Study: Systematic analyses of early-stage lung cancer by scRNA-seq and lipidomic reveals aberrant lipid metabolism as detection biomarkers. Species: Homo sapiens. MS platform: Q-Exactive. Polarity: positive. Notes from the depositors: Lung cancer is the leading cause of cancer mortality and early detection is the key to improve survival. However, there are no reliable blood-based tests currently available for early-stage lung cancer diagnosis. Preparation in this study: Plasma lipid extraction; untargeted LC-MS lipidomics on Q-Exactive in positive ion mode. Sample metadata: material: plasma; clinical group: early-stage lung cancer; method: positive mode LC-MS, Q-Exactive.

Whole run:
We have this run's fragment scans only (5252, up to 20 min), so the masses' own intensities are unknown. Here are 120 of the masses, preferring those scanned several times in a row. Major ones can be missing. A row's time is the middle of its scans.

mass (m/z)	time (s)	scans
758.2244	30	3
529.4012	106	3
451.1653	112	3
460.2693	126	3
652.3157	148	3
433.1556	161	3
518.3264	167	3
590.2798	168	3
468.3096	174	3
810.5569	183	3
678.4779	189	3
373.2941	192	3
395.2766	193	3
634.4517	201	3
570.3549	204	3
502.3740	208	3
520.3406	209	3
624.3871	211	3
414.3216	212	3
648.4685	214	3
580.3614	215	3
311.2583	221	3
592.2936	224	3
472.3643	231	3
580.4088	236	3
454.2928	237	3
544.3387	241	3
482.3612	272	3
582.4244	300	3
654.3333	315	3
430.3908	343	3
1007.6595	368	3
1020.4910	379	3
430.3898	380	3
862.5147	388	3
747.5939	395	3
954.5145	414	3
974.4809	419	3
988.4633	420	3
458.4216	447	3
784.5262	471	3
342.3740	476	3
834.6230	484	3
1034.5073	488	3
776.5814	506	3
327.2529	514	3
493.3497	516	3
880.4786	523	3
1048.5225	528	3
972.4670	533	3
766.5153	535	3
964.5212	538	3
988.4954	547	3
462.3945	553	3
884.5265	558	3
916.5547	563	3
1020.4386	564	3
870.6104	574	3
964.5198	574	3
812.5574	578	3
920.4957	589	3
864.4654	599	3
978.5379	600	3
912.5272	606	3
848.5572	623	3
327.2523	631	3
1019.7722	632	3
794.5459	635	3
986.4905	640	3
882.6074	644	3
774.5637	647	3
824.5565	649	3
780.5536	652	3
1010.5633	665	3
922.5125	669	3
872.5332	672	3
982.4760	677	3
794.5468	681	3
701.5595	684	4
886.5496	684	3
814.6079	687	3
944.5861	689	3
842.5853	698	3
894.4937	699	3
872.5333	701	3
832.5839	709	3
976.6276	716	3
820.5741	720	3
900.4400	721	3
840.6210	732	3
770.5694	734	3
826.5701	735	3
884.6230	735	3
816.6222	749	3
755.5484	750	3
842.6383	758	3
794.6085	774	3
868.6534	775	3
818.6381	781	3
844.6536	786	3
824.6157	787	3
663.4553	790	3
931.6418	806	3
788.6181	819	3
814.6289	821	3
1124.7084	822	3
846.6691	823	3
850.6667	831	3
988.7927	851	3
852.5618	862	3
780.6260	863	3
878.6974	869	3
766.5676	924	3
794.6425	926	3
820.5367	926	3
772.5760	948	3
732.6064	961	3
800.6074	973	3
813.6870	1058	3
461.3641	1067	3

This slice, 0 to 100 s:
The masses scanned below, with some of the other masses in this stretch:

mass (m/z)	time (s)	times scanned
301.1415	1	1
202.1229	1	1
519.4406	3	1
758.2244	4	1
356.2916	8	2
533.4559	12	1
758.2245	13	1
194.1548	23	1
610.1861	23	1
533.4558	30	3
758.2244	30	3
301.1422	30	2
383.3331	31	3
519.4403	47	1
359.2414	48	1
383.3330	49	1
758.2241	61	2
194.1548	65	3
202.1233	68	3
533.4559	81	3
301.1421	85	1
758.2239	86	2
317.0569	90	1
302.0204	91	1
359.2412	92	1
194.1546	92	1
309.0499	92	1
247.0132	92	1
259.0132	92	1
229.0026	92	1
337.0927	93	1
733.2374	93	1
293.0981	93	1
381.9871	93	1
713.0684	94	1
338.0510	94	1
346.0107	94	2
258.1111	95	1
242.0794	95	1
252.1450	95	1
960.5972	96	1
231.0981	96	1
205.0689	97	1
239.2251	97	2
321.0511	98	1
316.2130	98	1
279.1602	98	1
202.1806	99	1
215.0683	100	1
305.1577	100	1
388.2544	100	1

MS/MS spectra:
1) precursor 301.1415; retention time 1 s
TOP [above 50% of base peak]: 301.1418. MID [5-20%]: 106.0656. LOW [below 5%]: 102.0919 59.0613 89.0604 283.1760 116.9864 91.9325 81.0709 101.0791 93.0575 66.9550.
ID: Low-mass fragments fit 106.0656 C7H8N+, 89.0604 C4H9O2+, 81.0709 C6H9+, 59.0613 C2H7N2+. Possible markers: 89.0604 (polyethylene glycol unit). Formula candidates: C14H17N6O2+ 0.13. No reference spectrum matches.

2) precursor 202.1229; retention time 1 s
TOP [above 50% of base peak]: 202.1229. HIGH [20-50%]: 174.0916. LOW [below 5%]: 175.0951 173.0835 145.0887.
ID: Tentatively 6-ethoxy-2,4-dimethylquinoline, CCOc1ccc2nc(C)cc(C)c2c1 (C13H15NO, [M+H]+). Estimated probability 0.67.
Chance of each structure for C13H15NO [M+H]+: 6-ethoxy-2,4-dimethylquinoline, CCOc1ccc2nc(C)cc(C)c2c1, p=0.67 | none of these, p=0.33
Fragment ions: 202.1229: C13H16NO+ precursor | 174.0916: C11H12NO+ loss of C2H4

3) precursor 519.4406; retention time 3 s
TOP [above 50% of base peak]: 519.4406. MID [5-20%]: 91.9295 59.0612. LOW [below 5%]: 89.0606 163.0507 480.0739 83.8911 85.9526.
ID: Composition C31H60NaO4+; not identified further. This ion alone may not settle the call.

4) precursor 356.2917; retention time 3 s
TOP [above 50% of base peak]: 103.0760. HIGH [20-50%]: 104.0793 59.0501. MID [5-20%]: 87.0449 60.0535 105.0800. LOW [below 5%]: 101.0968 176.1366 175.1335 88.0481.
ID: Ion C17H40NO6+, likely [M+NH4]+ of C17H36O6; structure open. What was isolated is the M+2 isotope of that ion. Estimated probability 0.75.

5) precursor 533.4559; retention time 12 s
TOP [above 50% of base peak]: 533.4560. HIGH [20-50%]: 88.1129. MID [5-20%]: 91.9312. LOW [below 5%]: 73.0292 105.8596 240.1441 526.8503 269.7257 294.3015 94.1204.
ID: Composition C32H62NaO4+; not identified further. This ion alone may not settle the call.

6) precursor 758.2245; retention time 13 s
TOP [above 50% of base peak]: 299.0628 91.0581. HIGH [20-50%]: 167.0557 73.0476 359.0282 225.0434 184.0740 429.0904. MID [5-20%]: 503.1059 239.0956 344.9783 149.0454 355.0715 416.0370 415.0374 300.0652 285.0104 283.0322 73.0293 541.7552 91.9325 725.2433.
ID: Likely siloxane background ion. Estimated probability 0.95.

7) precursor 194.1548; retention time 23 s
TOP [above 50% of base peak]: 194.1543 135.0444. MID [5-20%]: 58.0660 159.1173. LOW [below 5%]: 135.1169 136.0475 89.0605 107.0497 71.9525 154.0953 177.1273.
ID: Ion C12H20NO+, likely [M+H]+ of C12H19NO; structure open.

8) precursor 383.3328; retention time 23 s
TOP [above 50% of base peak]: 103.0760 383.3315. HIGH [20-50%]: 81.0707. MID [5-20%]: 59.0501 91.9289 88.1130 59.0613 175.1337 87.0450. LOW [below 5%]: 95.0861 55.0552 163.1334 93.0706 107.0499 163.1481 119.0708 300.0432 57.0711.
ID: Low-mass fragments fit 88.1130 C5H14N+, 87.0450 C4H7O2+, 81.0707 C6H9+, 59.0613 C2H7N2+, 59.0501 C3H7O+. Formula: undetermined. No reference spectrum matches.

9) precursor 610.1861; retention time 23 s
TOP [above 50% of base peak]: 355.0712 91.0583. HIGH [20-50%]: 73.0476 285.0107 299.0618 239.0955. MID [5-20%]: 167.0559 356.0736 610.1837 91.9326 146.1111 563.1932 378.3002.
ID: Likely siloxane background ion. Estimated probability 0.95.

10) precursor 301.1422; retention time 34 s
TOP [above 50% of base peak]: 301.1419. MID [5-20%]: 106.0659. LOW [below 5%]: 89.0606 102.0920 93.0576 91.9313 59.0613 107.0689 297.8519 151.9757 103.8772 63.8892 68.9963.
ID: Low-mass fragments fit 106.0659 C7H8N+, 89.0606 C4H9O2+, 59.0613 C2H7N2+. Possible markers: 89.0606 (polyethylene glycol unit). Formula: undetermined. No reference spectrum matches.

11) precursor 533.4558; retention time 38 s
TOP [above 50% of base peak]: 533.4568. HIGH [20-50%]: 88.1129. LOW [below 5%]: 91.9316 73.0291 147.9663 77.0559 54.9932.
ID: Composition C32H62NaO4+; not identified further. This ion alone may not settle the call.

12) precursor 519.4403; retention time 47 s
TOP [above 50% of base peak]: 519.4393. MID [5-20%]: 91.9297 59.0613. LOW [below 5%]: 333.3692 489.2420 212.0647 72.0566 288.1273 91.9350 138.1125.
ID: Composition C31H60NaO4+; not identified further. This ion alone may not settle the call.

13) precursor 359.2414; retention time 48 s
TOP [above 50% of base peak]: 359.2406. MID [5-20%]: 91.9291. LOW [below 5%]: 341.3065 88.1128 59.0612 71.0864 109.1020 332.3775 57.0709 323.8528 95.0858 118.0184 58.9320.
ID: Composition C17H36NaO6+; not identified further. This ion alone may not settle the call.

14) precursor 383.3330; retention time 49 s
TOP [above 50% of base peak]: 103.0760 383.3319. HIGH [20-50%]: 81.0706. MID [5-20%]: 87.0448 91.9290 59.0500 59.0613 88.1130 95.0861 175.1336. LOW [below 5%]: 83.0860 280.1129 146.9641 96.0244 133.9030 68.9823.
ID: Best ion formula, uncertain: C27H43O+. This scan alone may not settle the call.

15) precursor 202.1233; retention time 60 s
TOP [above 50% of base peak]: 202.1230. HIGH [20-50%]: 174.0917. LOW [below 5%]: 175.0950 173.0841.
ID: Tentatively 6-ethoxy-2,4-dimethylquinoline, CCOc1ccc2nc(C)cc(C)c2c1 (C13H15NO, [M+H]+). Estimated probability 0.67.
Chance of each structure for C13H15NO [M+H]+: 6-ethoxy-2,4-dimethylquinoline, CCOc1ccc2nc(C)cc(C)c2c1, p=0.67 | none of these, p=0.33
Fragment ions: 202.1230: C13H16NO+ precursor | 174.0917: C11H12NO+ loss of C2H4

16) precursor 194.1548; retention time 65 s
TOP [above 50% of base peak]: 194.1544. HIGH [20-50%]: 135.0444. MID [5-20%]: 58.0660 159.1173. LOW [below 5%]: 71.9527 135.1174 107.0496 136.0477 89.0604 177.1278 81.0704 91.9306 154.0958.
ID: Ion C12H20NO+, likely [M+H]+ of C12H19NO; structure open.

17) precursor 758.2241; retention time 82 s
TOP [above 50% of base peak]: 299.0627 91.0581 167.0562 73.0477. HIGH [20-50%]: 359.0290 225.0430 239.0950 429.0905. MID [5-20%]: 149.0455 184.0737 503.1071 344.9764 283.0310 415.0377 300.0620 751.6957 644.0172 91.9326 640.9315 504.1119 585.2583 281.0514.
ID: Likely siloxane background ion. Estimated probability 0.95.

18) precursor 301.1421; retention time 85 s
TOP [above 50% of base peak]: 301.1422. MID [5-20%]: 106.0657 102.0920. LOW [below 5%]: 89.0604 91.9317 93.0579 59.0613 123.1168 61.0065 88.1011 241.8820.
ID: Low-mass fragments fit 123.1168 C9H15+, 106.0657 C7H8N+, 89.0604 C4H9O2+, 59.0613 C2H7N2+. Possible markers: 89.0604 (polyethylene glycol unit). Formula: undetermined. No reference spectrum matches.

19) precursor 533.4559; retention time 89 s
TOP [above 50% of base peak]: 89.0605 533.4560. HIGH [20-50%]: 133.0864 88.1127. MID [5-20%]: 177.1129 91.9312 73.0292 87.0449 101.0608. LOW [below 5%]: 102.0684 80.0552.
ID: Ion C32H62NaO4+, likely [M+Na]+ of C32H62O4; structure open. Estimated probability 0.91. Class: Fatty Acyls. This ion alone may not settle the call.
Fragment ions: 533.4560: C32H62NaO4+ precursor | 101.0608: C5H9O2+ | 87.0449: C4H7O2+ | 73.0292: C3H5O2+

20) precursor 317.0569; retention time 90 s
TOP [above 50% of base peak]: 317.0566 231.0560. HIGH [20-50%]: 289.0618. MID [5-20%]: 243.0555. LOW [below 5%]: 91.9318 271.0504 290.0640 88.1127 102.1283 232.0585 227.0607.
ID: Formula candidates: C10H13N4O6S+ 0.09. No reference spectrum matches.

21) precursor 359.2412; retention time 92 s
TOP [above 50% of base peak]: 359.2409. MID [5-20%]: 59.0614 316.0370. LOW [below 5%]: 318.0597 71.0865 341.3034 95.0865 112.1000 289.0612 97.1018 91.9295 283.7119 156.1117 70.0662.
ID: Composition C17H36NaO6+; not identified further. This ion alone may not settle the call.

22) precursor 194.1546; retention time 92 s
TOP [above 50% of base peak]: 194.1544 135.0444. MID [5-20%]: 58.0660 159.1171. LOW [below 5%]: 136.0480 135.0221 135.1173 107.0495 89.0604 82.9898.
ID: Ion C12H20NO+, likely [M+H]+ of C12H19NO; structure open.

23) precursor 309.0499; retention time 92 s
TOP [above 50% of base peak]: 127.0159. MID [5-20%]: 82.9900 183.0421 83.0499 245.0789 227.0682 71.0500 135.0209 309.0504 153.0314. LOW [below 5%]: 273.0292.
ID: Best ion formula, uncertain: C7H19O9P2+. Estimated probability 0.58.
Chance of each structure for C7H18O9P2 [M+H]+: COP(=O)(OC)OCC(CO)(CO)COP(O)O (in silico), p=0.14 | none of these, p=0.86
Fragment ions: 309.0504: C7H19O9P2+ precursor | 227.0682: C7H16O6P+ loss of H3O3P | 183.0421: C5H12O5P+ loss of C2H7O4P | 153.0314: C4H10O4P+ loss of C3H9O5P | 135.0209: C4H8O3P+ | 127.0159: C2H8O4P+ loss of C5H11O5P | 83.0499: C5H7O+ | 82.9900: H4O3P+ | 71.0500: C4H7O+

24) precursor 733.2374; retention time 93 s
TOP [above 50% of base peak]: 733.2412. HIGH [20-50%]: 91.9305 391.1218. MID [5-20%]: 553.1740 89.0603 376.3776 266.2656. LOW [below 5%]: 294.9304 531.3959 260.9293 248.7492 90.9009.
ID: Mass differences fit C6H12O6 to 553.1740. Low-mass fragments fit 89.0603 C4H9O2+. Possible markers: 89.0603 (polyethylene glycol unit). Formula: undetermined. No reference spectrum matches.

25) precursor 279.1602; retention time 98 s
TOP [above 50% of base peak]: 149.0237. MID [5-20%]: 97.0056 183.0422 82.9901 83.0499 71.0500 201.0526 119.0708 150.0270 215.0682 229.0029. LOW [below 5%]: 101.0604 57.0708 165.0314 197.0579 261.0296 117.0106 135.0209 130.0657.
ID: Ion C16H23O4+, likely [M+H]+ of C16H22O4; structure open. Estimated probability 0.90. Class: Benzene and substituted derivatives.
Chance of each structure for C16H22O4 [M+H]+: Octyl hydrogen phthalate, CCCCCCCCOC(=O)c1ccccc1C(=O)O, p=0.09 | Diisobutyl phthalate, CC(C)COC(=O)c1ccccc1C(=O)OCC(C)C, p=0.08 | Dibutyl phthalate, CCCCOC(=O)c1ccccc1C(=O)OCCCC, p=0.08 | none of these, p=0.75
Fragment ions: 149.0237: C8H5O3+ loss of C8H18O | 119.0708: C5H11O3+ loss of C11H12O | 101.0604: C5H9O2+ loss of C11H14O2 | 83.0499: C5H7O+ loss of C11H16O3 | 71.0500: C4H7O+ | 57.0708: C4H9+

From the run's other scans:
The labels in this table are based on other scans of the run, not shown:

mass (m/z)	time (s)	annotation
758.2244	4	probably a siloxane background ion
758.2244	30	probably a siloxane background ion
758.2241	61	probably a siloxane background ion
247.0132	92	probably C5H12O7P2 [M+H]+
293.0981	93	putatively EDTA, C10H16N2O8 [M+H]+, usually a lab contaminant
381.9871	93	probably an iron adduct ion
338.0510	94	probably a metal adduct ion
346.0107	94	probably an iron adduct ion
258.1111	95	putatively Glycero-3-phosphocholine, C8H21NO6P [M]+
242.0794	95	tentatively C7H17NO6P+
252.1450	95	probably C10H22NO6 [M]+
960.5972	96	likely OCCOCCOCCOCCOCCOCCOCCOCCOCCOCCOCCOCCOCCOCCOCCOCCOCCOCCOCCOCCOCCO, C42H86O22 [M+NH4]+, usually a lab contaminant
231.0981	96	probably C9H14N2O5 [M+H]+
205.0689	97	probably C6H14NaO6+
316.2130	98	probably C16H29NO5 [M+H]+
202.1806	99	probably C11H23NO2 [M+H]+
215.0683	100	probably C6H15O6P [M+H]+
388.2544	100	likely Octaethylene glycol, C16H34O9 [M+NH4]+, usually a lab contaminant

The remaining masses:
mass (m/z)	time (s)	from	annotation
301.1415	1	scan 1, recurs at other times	unassigned (perhaps background, or a peak's tail)
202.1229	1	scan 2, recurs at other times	tentatively 6-ethoxy-2,4-dimethylquinoline, C13H15NO [M+H]+ (perhaps background, or a peak's tail)
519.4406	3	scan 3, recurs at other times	probably C31H60NaO4+ (perhaps background, or a peak's tail)
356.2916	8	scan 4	perhaps an isotope peak of C17H40NO6+
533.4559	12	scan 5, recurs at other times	probably C32H62NaO4+ (perhaps background, or a peak's tail)
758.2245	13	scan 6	probably a siloxane background ion
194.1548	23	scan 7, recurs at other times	probably C12H19NO [M+H]+ (perhaps background, or a peak's tail)
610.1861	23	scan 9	probably a siloxane background ion
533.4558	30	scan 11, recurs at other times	probably C32H62NaO4+ (perhaps background, or a peak's tail)
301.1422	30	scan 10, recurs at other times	unassigned (perhaps background, or a peak's tail)
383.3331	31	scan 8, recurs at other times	unassigned (perhaps background, or a peak's tail)
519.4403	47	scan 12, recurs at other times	probably C31H60NaO4+ (perhaps background, or a peak's tail)
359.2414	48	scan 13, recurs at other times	probably C17H36NaO6+ (perhaps background, or a peak's tail)
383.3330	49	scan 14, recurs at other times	tentatively C27H43O+ (perhaps background, or a peak's tail)
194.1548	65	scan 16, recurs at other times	probably C12H19NO [M+H]+ (perhaps background, or a peak's tail)
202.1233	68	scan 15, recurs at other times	tentatively 6-ethoxy-2,4-dimethylquinoline, C13H15NO [M+H]+ (perhaps background, or a peak's tail)
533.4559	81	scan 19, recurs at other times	probably C32H62O4 [M+Na]+ (perhaps background, or a peak's tail)
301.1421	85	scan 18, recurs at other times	unassigned (perhaps background, or a peak's tail)
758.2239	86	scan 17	probably a siloxane background ion
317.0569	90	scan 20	unassigned
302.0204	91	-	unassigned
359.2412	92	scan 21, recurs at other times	probably C17H36NaO6+ (perhaps background, or a peak's tail)
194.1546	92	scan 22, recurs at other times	probably C12H19NO [M+H]+ (perhaps background, or a peak's tail)
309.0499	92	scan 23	tentatively C7H19O9P2+
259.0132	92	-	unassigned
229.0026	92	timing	probably [M+H-H2O]+ of the molecule that gives 247.0132 (C5H12O7P2)
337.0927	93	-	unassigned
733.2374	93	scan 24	unassigned
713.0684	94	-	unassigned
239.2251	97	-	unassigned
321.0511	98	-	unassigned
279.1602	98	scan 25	probably C16H22O4 [M+H]+
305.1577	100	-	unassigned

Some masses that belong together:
- At 92 s, 2 masses probably come from one molecule, C5H12O7P2: 247.0132 [M+H]+ and 229.0026 [M+H-H2O]+.